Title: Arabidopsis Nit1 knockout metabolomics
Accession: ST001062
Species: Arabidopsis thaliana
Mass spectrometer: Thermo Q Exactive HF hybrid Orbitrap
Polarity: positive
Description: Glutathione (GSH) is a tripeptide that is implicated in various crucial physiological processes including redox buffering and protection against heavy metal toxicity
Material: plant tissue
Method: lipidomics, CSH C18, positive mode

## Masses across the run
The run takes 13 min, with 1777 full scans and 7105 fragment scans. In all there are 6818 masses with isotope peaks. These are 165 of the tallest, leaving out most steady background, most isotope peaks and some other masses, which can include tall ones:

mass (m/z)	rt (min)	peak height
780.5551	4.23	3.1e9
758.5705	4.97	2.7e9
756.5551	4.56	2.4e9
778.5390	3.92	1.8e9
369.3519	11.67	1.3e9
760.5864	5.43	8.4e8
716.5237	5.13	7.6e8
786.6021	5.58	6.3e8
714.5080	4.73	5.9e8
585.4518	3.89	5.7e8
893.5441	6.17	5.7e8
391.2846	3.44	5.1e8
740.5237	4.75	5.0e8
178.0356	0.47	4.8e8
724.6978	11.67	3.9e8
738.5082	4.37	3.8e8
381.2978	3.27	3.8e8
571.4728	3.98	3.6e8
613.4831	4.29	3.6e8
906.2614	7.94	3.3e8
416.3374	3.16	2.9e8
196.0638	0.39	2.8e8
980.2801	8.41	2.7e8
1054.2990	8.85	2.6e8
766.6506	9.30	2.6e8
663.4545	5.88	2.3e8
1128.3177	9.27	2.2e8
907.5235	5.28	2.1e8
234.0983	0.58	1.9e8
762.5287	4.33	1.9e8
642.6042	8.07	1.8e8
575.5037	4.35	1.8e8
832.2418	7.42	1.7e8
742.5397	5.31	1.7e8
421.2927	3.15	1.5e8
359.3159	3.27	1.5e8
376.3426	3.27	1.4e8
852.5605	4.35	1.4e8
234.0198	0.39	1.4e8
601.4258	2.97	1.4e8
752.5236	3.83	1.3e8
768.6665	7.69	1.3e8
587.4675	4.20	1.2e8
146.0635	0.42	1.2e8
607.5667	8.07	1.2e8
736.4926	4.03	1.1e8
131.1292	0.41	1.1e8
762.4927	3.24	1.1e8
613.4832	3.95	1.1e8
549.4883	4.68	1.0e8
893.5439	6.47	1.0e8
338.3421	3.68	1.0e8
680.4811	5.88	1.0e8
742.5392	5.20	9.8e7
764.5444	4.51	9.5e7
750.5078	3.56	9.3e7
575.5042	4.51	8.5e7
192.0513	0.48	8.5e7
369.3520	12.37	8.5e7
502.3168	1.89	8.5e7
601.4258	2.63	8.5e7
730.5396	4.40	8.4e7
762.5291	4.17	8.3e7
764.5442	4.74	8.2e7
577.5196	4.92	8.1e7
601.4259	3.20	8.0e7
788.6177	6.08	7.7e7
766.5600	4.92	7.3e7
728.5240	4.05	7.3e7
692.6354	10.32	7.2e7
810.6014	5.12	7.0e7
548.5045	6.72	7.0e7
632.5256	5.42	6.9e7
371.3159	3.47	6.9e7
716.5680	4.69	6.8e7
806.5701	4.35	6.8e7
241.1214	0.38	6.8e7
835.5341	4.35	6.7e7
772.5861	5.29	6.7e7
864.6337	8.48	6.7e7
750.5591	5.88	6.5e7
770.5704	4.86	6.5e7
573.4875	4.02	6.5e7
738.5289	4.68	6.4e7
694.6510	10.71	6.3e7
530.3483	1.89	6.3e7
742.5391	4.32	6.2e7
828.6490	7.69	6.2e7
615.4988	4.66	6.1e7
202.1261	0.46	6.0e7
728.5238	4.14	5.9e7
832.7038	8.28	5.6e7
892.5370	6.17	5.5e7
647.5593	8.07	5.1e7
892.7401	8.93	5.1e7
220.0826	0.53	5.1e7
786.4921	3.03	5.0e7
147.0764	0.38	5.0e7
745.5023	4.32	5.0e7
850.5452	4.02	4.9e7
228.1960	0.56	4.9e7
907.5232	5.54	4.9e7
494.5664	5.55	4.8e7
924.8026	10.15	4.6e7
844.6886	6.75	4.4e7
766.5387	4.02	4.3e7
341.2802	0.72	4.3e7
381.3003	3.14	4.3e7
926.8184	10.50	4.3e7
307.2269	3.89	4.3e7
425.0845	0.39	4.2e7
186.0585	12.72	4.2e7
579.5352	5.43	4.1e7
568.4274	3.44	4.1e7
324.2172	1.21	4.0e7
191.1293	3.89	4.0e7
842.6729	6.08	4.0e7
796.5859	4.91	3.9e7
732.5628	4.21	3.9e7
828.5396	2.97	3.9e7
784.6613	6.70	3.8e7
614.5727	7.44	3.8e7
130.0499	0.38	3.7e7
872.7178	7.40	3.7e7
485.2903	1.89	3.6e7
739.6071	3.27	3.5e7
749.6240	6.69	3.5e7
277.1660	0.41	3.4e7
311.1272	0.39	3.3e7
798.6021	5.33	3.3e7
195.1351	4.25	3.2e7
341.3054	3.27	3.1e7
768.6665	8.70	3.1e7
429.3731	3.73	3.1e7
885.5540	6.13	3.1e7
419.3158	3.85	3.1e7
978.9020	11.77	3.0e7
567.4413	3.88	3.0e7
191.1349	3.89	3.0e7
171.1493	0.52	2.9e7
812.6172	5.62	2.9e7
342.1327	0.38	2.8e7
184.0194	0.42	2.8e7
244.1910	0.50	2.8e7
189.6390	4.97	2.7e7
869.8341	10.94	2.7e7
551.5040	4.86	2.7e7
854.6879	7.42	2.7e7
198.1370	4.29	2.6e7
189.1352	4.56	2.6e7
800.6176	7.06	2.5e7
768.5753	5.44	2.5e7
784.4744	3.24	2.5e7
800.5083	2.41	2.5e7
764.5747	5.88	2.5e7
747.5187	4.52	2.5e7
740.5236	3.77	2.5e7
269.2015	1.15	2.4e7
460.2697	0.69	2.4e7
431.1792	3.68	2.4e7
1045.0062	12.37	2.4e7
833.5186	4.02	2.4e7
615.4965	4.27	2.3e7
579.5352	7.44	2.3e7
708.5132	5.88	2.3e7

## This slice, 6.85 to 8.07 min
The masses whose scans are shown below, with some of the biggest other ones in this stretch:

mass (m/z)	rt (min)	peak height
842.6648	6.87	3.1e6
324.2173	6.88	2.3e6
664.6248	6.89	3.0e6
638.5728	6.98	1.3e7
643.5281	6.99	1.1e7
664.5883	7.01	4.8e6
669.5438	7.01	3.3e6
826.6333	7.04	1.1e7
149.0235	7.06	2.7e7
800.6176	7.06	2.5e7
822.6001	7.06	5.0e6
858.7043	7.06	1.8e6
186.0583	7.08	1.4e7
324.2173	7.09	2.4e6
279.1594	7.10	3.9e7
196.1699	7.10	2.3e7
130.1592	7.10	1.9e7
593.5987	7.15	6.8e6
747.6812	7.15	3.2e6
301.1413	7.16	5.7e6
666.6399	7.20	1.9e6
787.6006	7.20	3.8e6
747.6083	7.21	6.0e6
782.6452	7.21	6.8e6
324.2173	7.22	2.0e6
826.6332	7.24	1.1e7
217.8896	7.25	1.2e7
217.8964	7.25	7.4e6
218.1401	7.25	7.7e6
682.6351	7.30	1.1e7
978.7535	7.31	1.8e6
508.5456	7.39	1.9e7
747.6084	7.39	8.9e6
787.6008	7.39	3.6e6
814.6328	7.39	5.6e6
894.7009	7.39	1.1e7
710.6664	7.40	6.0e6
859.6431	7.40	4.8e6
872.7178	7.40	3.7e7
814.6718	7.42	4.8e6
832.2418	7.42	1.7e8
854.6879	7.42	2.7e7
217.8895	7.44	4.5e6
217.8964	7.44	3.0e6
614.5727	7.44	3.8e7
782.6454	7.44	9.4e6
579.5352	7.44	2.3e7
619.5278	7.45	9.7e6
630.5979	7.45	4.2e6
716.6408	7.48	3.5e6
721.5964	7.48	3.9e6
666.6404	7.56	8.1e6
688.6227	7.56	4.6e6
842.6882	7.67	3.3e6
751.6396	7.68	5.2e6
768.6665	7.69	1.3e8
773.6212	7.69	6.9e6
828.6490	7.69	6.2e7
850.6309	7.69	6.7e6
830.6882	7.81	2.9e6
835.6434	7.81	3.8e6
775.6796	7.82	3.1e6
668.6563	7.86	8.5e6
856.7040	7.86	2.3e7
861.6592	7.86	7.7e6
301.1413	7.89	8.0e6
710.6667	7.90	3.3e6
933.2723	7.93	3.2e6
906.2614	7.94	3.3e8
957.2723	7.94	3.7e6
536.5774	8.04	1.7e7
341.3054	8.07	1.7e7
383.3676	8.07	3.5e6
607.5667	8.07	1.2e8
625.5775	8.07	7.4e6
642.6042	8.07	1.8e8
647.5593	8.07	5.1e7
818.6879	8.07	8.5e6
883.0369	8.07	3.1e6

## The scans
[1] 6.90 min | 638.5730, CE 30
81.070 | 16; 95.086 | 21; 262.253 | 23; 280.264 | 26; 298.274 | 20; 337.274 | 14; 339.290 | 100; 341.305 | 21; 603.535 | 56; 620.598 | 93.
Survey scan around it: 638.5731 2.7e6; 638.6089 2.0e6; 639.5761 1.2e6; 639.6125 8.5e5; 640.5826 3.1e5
Composition C39H76NO5+; not identified further. Likely class: Glycerolipids.
Assigned peaks:
- 81.070 = C6H9+
- 95.086 = C7H11+
- 262.253 = C18H32N+
- 280.264 = C18H34NO+
- 298.274 = C18H36NO2+
- 337.274 = C21H37O3+
- 339.290 = C21H39O3+
- 341.305 = C21H41O3+
- 603.535 = C39H71O4+ loss of H2O + NH3

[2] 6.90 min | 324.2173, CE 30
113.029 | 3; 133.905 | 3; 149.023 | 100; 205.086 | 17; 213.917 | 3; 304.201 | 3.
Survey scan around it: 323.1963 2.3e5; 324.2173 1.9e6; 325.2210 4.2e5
Composition C18H30NO4+; not identified further. Likely class: Benzene and substituted derivatives.
Assigned peaks:
- 149.023 = C8H5O3+

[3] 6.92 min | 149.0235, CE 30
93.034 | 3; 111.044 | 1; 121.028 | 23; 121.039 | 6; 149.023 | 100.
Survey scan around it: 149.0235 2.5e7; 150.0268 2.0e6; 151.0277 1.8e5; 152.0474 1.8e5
Composition C8H5O3+; not identified further.
Assigned peaks:
- 93.034 = C6H5O+ loss of C2O2
- 121.028 = C7H5O2+ loss of CO
- 149.023 = precursor

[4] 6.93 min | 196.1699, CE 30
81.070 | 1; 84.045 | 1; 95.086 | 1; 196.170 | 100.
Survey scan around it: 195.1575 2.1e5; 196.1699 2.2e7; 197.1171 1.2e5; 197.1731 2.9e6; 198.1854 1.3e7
Composition C12H22NO+; not identified further.
Assigned peaks:
- 81.070 = C6H9+
- 84.045 = C4H6NO+
- 95.086 = C7H11+
- 196.170 = precursor

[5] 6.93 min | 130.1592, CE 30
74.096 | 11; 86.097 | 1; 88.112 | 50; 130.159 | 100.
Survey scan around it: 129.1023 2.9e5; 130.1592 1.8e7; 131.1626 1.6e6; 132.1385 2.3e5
Composition C8H20N+; not identified further. Likely class: Organonitrogen compounds.
Assigned peaks:
- 74.096 = C4H12N+ loss of C4H8
- 88.112 = C5H14N+ loss of C3H6
- 130.159 = precursor

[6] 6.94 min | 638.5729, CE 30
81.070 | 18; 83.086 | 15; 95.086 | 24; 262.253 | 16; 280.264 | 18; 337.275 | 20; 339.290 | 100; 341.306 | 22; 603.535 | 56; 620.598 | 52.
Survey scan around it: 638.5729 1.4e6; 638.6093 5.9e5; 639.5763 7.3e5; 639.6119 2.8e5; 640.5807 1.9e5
diacylglycerol; DG 18:1_18:1; C39H72O5; [M+NH4]+.
Assigned peaks:
- 81.070 = C6H9+
- 83.086 = C6H11+
- 95.086 = C7H11+
- 262.253 = C18H32N+
- 280.264 = C18H34NO+
- 337.275 = C21H37O3+
- 339.290 = C21H39O3+
- 341.306 = C21H41O3+
- 603.535 = C39H71O4+ loss of H2O + NH3

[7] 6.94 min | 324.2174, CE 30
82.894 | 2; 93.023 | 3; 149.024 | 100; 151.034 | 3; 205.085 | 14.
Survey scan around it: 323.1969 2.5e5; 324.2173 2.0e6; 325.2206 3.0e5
Composition C18H30NO4+; not identified further. Likely class: Benzene and substituted derivatives.
Assigned peaks:
- 149.024 = C8H5O3+
Candidates for C18H26O4 [M+NH4]+, with the chance of each:
- Dipentyl phthalate, CCCCCOC(=O)c1ccccc1C(=O)OCCCCC, p=0.11
- something else, p=0.89

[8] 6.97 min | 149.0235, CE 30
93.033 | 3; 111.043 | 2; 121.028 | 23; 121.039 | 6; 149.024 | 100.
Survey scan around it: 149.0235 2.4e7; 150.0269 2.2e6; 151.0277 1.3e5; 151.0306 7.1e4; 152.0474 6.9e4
Composition C8H5O3+; not identified further.
Assigned peaks:
- 93.033 = C6H5O+ loss of C2O2
- 121.028 = C7H5O2+ loss of CO
- 149.024 = precursor

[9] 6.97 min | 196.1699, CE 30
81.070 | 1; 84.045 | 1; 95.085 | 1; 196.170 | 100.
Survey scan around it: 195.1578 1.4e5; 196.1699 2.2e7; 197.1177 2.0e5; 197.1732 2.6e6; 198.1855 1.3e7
Composition C12H22NO+; not identified further.
Assigned peaks:
- 81.070 = C6H9+
- 84.045 = C4H6NO+
- 95.085 = C7H11+
- 196.170 = precursor

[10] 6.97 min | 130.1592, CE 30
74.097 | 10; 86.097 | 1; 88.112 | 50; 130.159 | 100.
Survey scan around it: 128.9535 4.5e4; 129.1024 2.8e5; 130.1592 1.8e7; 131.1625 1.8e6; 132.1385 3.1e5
Composition C8H20N+; not identified further. Likely class: Organonitrogen compounds.
Assigned peaks:
- 74.097 = C4H12N+ loss of C4H8
- 88.112 = C5H14N+ loss of C3H6
- 130.159 = precursor

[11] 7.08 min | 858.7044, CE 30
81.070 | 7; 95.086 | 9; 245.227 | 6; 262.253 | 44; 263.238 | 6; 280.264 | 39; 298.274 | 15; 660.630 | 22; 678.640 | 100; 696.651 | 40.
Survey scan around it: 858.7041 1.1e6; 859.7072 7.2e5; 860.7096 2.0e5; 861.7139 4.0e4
C49H96NO10+; most likely C49H95NO10 as [M+H]+. No structure assigned. Likely class: Sphingolipids.
Assigned peaks:
- 81.070 = C6H9+
- 95.086 = C7H11+
- 245.227 = C18H29+
- 262.253 = C18H32N+
- 263.238 = C18H31O+
- 280.264 = C18H34NO+
- 298.274 = C18H36NO2+
- 660.630 = C43H82NO3+
- 678.640 = C43H84NO4+
- 696.651 = C43H86NO5+

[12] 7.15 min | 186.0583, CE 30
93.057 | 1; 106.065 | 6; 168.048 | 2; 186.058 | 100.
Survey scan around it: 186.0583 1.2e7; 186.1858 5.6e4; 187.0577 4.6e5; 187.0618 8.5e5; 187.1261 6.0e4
Tentative composition C8H12NO2S+. The call may need more than this one scan.
Assigned peaks:
- 93.057 = C6H7N+•
- 106.065 = C7H8N+ loss of CH4O2S
- 168.048 = C8H10NOS+ loss of H2O
- 186.058 = precursor

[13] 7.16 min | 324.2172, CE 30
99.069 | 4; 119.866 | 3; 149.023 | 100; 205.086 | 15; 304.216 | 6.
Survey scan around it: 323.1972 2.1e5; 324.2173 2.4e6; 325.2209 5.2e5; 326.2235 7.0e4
C18H30NO4+; most likely C18H26O4 as [M+NH4]+. No structure assigned. Likely class: Benzene and substituted derivatives.
Assigned peaks:
- 149.023 = C8H5O3+
Candidates for C18H26O4 [M+NH4]+, with the chance of each:
- 1-O-butyl 2-O-hexyl benzene-1,2-dicarboxylate, CCCCCCOC(=O)c1ccccc1C(=O)OCCCC, p=0.13
- something else, p=0.87

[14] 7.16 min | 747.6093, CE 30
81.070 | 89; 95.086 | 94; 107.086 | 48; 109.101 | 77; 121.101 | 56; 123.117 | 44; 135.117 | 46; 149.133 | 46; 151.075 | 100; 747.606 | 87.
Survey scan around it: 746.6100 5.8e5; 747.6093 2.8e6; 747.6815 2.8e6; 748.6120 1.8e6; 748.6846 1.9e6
By mass alone: 151.075 C9H11O2+, 149.133 C11H17+, 135.117 C10H15+, 123.117 C9H15+, 121.101 C9H13+, 109.101 C8H13+, 107.086 C8H11+, 95.086 C7H11+, 81.070 C6H9+. Tentative formulas, best first: C53H79O2+ 0.49; C41H83N2O9+ 0.20.

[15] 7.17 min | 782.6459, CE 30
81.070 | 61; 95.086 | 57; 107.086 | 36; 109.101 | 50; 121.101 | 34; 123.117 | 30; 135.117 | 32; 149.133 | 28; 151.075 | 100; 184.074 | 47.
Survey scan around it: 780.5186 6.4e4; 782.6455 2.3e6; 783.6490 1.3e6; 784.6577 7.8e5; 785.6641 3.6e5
By mass alone: 151.075 C9H11O2+, 149.133 C11H17+, 135.117 C10H15+, 123.117 C9H15+, 121.101 C9H13+, 109.101 C8H13+, 107.086 C8H11+, 95.086 C7H11+, 81.070 C6H9+.

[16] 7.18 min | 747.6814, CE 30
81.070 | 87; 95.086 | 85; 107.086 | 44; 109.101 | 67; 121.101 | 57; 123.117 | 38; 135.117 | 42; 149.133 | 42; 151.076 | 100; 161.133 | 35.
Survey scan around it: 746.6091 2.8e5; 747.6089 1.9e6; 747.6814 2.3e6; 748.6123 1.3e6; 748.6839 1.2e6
By mass alone: 161.133 C12H17+, 151.076 C9H11O2+, 149.133 C11H17+, 135.117 C10H15+, 123.117 C9H15+, 121.101 C9H13+, 109.101 C8H13+, 107.086 C8H11+, 95.086 C7H11+, 81.070 C6H9+. Tentative formulas, best first: C43H91N2O7+ 0.21.

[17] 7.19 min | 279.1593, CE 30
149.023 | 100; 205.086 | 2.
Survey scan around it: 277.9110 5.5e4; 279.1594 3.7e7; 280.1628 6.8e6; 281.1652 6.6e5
Tentatively Dibutyl phthalate, CCCCOC(=O)c1ccccc1C(=O)OCCCC or a related isomer (C16H22O4, [M+H]+). Likely class: Benzene and substituted derivatives.
Assigned peaks:
- 149.023 = C8H5O3+
Candidates for C16H22O4 [M+H]+, with the chance of each:
- Dibutyl phthalate, CCCCOC(=O)c1ccccc1C(=O)OCCCC, p=0.44
- Diisobutyl phthalate, CC(C)COC(=O)c1ccccc1C(=O)OCC(C)C, p=0.06
- Octyl hydrogen phthalate, CCCCCCCCOC(=O)c1ccccc1C(=O)O, p=0.05
- something else, p=0.45

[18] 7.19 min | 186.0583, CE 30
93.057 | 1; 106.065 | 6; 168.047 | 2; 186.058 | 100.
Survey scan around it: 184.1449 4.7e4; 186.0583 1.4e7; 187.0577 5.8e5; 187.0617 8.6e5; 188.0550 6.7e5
Tentative composition C8H12NO2S+. The call may need more than this one scan.
Assigned peaks:
- 93.057 = C6H7N+•
- 106.065 = C7H8N+ loss of CH4O2S
- 168.047 = C8H10NOS+ loss of H2O
- 186.058 = precursor

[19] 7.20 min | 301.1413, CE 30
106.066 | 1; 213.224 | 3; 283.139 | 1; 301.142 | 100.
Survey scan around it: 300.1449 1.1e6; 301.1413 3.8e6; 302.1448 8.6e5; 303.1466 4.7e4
Composition C16H22NaO4+; not identified further. Another ion of the same compound would help confirm this.

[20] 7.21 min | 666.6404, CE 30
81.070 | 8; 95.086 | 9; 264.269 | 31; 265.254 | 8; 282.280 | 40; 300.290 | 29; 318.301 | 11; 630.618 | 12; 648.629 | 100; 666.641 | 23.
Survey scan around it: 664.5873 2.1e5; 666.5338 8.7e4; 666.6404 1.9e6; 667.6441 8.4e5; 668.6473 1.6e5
A weak lead: Cer 42:1;O3, C42H83NO4, [M+H]+.
Assigned peaks:
- 81.070 = C6H9+
- 95.086 = C7H11+
- 264.269 = C18H34N+
- 265.254 = C18H33O+
- 282.280 = C18H36NO+
- 300.290 = C18H38NO2+
- 318.301 = C18H40NO3+
- 630.618 = C42H80NO2+ loss of 2 H2O
- 648.629 = C42H82NO3+ loss of H2O
- 666.641 = precursor

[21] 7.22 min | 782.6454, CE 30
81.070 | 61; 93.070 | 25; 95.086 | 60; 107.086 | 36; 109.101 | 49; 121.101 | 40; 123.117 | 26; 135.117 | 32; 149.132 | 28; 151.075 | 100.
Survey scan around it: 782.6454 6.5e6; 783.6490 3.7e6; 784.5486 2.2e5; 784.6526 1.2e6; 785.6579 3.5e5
Tentative composition C53H84NO3+.
Assigned peaks:
- 81.070 = C6H9+
- 93.070 = C7H9+
- 95.086 = C7H11+
- 107.086 = C8H11+
- 109.101 = C8H13+
- 121.101 = C9H13+
- 123.117 = C9H15+
- 135.117 = C10H15+
- 149.132 = C11H17+
- 151.075 = C9H11O2+
Candidates for C53H80O3 [M+NH4]+, with the chance of each:
- CC(C)=CCCC(C)=CCCC(C)=CCCC(C)=CCCC(C)=CCCC(C)=CCCC(C)=CCCC(C)=CC(O)CC(C)=CCC1=CC(=O)C(C)=C(C)C1=O, p=0.14
- something else, p=0.86

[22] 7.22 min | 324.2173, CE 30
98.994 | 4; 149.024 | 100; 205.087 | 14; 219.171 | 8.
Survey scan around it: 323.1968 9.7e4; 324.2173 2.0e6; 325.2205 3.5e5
Likely Dipentyl phthalate, CCCCCOC(=O)c1ccccc1C(=O)OCCCCC or a close isomer (C18H26O4, [M+NH4]+). Likely class: Benzene and substituted derivatives.
Assigned peaks:
- 149.024 = C8H5O3+

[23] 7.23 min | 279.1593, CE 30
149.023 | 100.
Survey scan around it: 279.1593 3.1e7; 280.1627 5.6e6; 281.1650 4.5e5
Tentatively Dibutyl phthalate, CCCCOC(=O)c1ccccc1C(=O)OCCCC or a related isomer (C16H22O4, [M+H]+). Likely class: Benzene and substituted derivatives.
Assigned peaks:
- 149.023 = C8H5O3+
Candidates for C16H22O4 [M+H]+, with the chance of each:
- Dibutyl phthalate, CCCCOC(=O)c1ccccc1C(=O)OCCCC, p=0.44
- Diisobutyl phthalate, CC(C)COC(=O)c1ccccc1C(=O)OCC(C)C, p=0.06
- Octyl hydrogen phthalate, CCCCCCCCOC(=O)c1ccccc1C(=O)O, p=0.06
- something else, p=0.44

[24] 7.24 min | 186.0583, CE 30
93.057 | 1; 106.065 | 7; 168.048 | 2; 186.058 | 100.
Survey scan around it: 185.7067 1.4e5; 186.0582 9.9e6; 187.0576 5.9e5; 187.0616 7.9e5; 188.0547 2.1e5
Tentative composition C8H12NO2S+. The call may need more than this one scan.
Assigned peaks:
- 93.057 = C6H7N+•
- 106.065 = C7H8N+ loss of CH4O2S
- 168.048 = C8H10NOS+ loss of H2O
- 186.058 = precursor

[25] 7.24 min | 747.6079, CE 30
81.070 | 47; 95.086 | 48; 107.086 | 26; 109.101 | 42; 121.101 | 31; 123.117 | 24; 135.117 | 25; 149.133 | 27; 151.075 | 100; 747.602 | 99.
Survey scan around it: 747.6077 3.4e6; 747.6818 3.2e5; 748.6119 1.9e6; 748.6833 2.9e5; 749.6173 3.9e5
Elutes with scan 21, and the two masses fit one molecule, C53H80O3, as [M+NH4]+ there and [M+H-H2O]+ here. Going by this scan only: Tentative formulas, best first: C53H79O2+ 0.86. Top candidate: [M+H]+ of C53H78O2. Under C53H79O2+: peaks explained: 151.075 C9H11O2+, 149.133 C11H17+, 135.117 C10H15+, 123.117 C9H15+, 121.101 C9H13+, 109.101 C8H13+, 107.086 C8H11+, 95.086 C7H11+, 81.070 C6H9+.

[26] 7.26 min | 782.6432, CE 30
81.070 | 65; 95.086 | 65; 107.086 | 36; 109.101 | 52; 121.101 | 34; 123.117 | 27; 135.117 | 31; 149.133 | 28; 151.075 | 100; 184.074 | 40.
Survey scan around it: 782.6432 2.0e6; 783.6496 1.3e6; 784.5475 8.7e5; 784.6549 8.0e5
By mass alone: 151.075 C9H11O2+, 149.133 C11H17+, 135.117 C10H15+, 123.117 C9H15+, 121.101 C9H13+, 109.101 C8H13+, 107.086 C8H11+, 95.086 C7H11+, 81.070 C6H9+.

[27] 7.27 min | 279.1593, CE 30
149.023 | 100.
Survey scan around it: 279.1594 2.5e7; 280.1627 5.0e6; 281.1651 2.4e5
C16H23O4+; most likely C16H22O4 as [M+H]+. No structure assigned. Likely class: Benzene and substituted derivatives.
Assigned peaks:
- 149.023 = C8H5O3+
Candidates for C16H22O4 [M+H]+, with the chance of each:
- Dibutyl phthalate, CCCCOC(=O)c1ccccc1C(=O)OCCCC, p=0.44
- Diisobutyl phthalate, CC(C)COC(=O)c1ccccc1C(=O)OCC(C)C, p=0.06
- Octyl hydrogen phthalate, CCCCCCCCOC(=O)c1ccccc1C(=O)O, p=0.06
- something else, p=0.44

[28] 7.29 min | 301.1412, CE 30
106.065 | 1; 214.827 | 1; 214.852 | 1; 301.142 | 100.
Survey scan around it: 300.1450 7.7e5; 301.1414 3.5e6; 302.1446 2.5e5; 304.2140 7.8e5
Composition C16H22NaO4+; not identified further. Another ion of the same compound would help confirm this.

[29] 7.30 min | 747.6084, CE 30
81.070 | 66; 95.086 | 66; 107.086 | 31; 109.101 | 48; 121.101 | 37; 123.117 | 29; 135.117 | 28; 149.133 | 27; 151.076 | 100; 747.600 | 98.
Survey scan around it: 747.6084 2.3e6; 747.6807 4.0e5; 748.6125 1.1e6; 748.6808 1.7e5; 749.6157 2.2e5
Tentative formulas, best first: C53H79O2+ 0.85. Top candidate: [M+H]+ of C53H78O2. Under C53H79O2+: peaks explained: 151.076 C9H11O2+, 149.133 C11H17+, 135.117 C10H15+, 123.117 C9H15+, 121.101 C9H13+, 109.101 C8H13+, 107.086 C8H11+, 95.086 C7H11+, 81.070 C6H9+.

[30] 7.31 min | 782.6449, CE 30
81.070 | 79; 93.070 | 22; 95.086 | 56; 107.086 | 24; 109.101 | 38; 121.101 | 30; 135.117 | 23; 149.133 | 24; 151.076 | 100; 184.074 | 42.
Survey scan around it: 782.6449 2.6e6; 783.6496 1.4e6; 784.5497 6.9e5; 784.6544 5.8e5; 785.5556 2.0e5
By mass alone: 151.076 C9H11O2+, 149.133 C11H17+, 135.117 C10H15+, 121.101 C9H13+, 109.101 C8H13+, 107.086 C8H11+, 95.086 C7H11+, 93.070 C7H9+, 81.070 C6H9+.

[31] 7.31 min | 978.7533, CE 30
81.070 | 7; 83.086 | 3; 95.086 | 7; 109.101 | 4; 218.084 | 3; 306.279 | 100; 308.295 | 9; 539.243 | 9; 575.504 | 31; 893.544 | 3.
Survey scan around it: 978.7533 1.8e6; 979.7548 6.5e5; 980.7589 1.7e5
By mass alone: 95.086 C7H11+, 81.070 C6H9+.

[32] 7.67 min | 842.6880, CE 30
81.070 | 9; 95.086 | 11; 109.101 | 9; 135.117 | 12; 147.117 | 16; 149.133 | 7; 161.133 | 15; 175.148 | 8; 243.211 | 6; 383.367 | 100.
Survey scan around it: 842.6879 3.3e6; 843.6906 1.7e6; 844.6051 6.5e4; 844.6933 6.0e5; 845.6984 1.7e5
C52H92NO7+; most likely C52H88O7 as [M+NH4]+. No structure assigned. Likely class: Steroids and steroid derivatives.
Assigned peaks:
- 81.070 = C6H9+
- 95.086 = C7H11+
- 109.101 = C8H13+
- 135.117 = C10H15+
- 147.117 = C11H15+
- 149.133 = C11H17+
- 161.133 = C12H17+
- 175.148 = C13H19+
- 243.211 = C18H27+
- 383.367 = C28H47+
Candidates for C52H88O7 [M+NH4]+, with the chance of each:
- CCC=CCC=CCC=CCCCCCCCC(=O)OCC1OC(OC2CCC3(C)C(CCC4C3CCC3(C)C(C(C)CCC(C)C(C)C)CCC43)C2)C(O)C(O)C1O (in silico), p=0.10
- CCCCC=CCC=CCCCCCCCC(=O)OCC1OC(OC2CCC3(C)C(=CCC4C3CCC3(C)C(C(C)CCC(CC)C(C)C)CCC43)C2)C(O)C(O)C1O, p=0.09
- CCCCCCC=CCC=CCCCCCCCC(=O)OCC1OC(OC2CCC3(C)C(=CCC4C3CCC3(C)C(C(C)CCCC(C)C)CCC43)C2)C(O)C(O)C1O, p=0.06
- something else, p=0.75

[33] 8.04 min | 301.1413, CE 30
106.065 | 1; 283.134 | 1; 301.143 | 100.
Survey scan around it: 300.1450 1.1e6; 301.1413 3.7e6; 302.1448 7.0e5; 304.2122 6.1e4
Tentative composition C16H22NaO4+. A better scan would help confirm this.

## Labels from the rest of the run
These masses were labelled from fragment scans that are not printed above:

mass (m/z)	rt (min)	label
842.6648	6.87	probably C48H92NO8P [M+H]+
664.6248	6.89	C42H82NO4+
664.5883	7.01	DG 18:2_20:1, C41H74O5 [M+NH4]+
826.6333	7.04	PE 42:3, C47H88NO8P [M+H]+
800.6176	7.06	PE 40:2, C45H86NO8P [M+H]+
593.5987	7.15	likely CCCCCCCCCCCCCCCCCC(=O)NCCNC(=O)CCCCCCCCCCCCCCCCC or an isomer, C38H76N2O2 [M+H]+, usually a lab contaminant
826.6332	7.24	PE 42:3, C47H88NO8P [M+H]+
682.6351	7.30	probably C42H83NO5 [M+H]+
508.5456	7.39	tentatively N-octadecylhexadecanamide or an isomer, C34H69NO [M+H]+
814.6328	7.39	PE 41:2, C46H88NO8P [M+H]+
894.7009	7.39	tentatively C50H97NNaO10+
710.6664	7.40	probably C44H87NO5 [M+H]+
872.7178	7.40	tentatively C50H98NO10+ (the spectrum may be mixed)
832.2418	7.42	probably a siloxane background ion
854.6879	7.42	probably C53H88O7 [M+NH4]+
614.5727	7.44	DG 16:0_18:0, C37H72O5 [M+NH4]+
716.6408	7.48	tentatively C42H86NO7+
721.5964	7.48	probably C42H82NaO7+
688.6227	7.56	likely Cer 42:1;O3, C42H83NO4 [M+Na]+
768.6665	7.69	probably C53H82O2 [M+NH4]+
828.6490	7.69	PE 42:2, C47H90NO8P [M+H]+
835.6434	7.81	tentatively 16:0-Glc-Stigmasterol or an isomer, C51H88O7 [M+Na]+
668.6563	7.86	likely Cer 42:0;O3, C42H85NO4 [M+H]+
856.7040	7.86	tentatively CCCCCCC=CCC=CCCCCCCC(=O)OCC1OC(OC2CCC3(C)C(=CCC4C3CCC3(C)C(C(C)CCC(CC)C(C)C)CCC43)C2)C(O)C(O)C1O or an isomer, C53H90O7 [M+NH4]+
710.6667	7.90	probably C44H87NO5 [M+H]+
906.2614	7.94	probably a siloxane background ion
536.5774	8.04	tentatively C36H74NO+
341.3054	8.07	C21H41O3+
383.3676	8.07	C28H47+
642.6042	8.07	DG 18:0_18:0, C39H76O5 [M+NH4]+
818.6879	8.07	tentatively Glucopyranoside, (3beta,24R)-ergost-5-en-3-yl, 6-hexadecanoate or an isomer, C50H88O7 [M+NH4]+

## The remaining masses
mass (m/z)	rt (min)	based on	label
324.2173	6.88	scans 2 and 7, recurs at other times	C18H30NO4+ (perhaps background, or a peak's tail)
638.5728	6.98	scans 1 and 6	DG 18:1_18:1, C39H72O5 [M+NH4]+
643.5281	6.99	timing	probably [M+Na]+ of the molecule that gives 638.5728 (DG 18:1_18:1)
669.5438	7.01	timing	probably [M+Na]+ of the molecule that gives 664.5883 (DG 18:2_20:1)
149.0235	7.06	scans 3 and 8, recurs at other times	C8H5O3+ (perhaps background, or a peak's tail)
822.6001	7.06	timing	probably [M+Na]+ of the molecule that gives 800.6176 (PE 40:2)
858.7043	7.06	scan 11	probably C49H95NO10 [M+H]+
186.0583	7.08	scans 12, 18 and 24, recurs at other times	tentatively C8H12NO2S+ (perhaps background, or a peak's tail)
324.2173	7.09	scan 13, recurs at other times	probably C18H26O4 [M+NH4]+ (perhaps background, or a peak's tail)
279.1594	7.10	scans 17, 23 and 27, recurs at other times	tentatively Dibutyl phthalate or an isomer, C16H22O4 [M+H]+, usually a lab contaminant (perhaps background, or a peak's tail)
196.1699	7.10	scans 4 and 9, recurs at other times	C12H22NO+ (perhaps background, or a peak's tail)
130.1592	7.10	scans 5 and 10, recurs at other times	C8H20N+ (perhaps background, or a peak's tail)
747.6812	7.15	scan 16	unlabelled
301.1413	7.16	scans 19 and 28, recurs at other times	probably C16H22NaO4+ (perhaps background, or a peak's tail)
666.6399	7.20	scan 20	tentatively Cer 42:1;O3, C42H83NO4 [M+H]+
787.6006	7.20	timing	probably [M+Na]+ of the molecule that gives 782.6452 (tentatively C53H80O3)
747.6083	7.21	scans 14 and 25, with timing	probably [M+H-H2O]+ of the molecule that gives 782.6452 (tentatively C53H80O3)
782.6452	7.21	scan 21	tentatively C53H84NO3+, which with 787.6006 and 747.6083 fits [M+NH4]+ of C53H80O3
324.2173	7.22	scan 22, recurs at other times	likely Dipentyl phthalate or an isomer, C18H26O4 [M+NH4]+, usually a lab contaminant (perhaps background, or a peak's tail)
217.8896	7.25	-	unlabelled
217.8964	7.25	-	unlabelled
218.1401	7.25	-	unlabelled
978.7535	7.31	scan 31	unlabelled
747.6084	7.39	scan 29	unlabelled
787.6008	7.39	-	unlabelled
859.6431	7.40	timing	probably [M+Na]+ of the molecule that gives 854.6879 (C53H88O7)
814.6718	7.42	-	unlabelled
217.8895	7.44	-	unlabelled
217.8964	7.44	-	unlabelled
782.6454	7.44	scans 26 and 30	unlabelled
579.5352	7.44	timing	probably [M+H-H2O]+ of the molecule that gives 614.5727 (DG 16:0_18:0)
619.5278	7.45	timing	probably [M+Na]+ of the molecule that gives 614.5727 (DG 16:0_18:0)
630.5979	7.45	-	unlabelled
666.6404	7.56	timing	probably [M+H]+ of the molecule that gives 688.6227 (likely Cer 42:1;O3)
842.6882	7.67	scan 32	probably C52H88O7 [M+NH4]+
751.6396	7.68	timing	probably [M+H]+ of the molecule that gives 768.6665 (C53H82O2)
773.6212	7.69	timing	probably [M+Na]+ of the molecule that gives 768.6665 (C53H82O2)
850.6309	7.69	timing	probably [M+Na]+ of the molecule that gives 828.6490 (PE 42:2)
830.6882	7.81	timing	probably [M+NH4]+ of the molecule that gives 835.6434 (tentatively 16:0-Glc-Stigmasterol or an isomer)
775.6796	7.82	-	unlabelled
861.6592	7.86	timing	probably [M+Na]+ of the molecule that gives 856.7040 (C53H90O7)
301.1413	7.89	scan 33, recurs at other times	tentatively C16H22NaO4+ (perhaps background, or a peak's tail)
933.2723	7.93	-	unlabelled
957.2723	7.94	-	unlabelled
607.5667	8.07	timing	probably [M+H-H2O]+ of the molecule that gives 642.6042 (DG 18:0_18:0)
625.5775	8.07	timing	probably [M+H]+ of the molecule that gives 642.6042 (DG 18:0_18:0)
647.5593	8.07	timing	probably [M+Na]+ of the molecule that gives 642.6042 (DG 18:0_18:0)
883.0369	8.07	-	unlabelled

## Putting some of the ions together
- At 6.98 min, 2 masses probably come from one molecule, DG 18:1_18:1 (C39H72O5): 638.5728 [M+NH4]+ and 643.5281 [M+Na]+.
- At 7.01 min, 2 masses probably come from one molecule, DG 18:2_20:1 (C41H74O5): 664.5883 [M+NH4]+ and 669.5438 [M+Na]+.
- At 7.06 min, 2 masses probably come from one molecule, PE 40:2 (C45H86NO8P): 800.6176 [M+H]+ and 822.6001 [M+Na]+.
- At 7.21 min, 3 masses probably come from one molecule, C53H80O3: 782.6452 [M+NH4]+, 787.6006 [M+Na]+ and 747.6083 [M+H-H2O]+.
- At 7.42 min, 2 masses probably come from one molecule, C53H88O7: 854.6879 [M+NH4]+ and 859.6431 [M+Na]+.
- At 7.44 min, 3 masses probably come from one molecule, DG 16:0_18:0 (C37H72O5): 614.5727 [M+NH4]+, 619.5278 [M+Na]+ and 579.5352 [M+H-H2O]+.
- At 7.56 min, 2 masses probably come from one molecule, likely Cer 42:1;O3 (C42H83NO4): 688.6227 [M+Na]+ and 666.6404 [M+H]+.
- At 7.69 min, 2 masses probably come from one molecule, PE 42:2 (C47H90NO8P): 828.6490 [M+H]+ and 850.6309 [M+Na]+.
- At 7.69 min, 3 masses probably come from one molecule, C53H82O2: 768.6665 [M+NH4]+, 751.6396 [M+H]+ and 773.6212 [M+Na]+.
- At 7.81 min, 2 masses probably come from one molecule, tentatively 16:0-Glc-Stigmasterol or an isomer (C51H88O7): 835.6434 [M+Na]+ and 830.6882 [M+NH4]+.
- At 7.86 min, 2 masses probably come from one molecule, tentatively CCCCCCC=CCC=CCCCCCCC(=O)OCC1OC(OC2CCC3(C)C(=CCC4C3CCC3(C)C(C(C)CCC(CC)C(C)C)CCC43)C2)C(O)C(O)C1O or an isomer (C53H90O7): 856.7040 [M+NH4]+ and 861.6592 [M+Na]+.
- At 8.07 min, 4 masses probably come from one molecule, DG 18:0_18:0 (C39H76O5): 642.6042 [M+NH4]+, 625.5775 [M+H]+, 647.5593 [M+Na]+ and 607.5667 [M+H-H2O]+.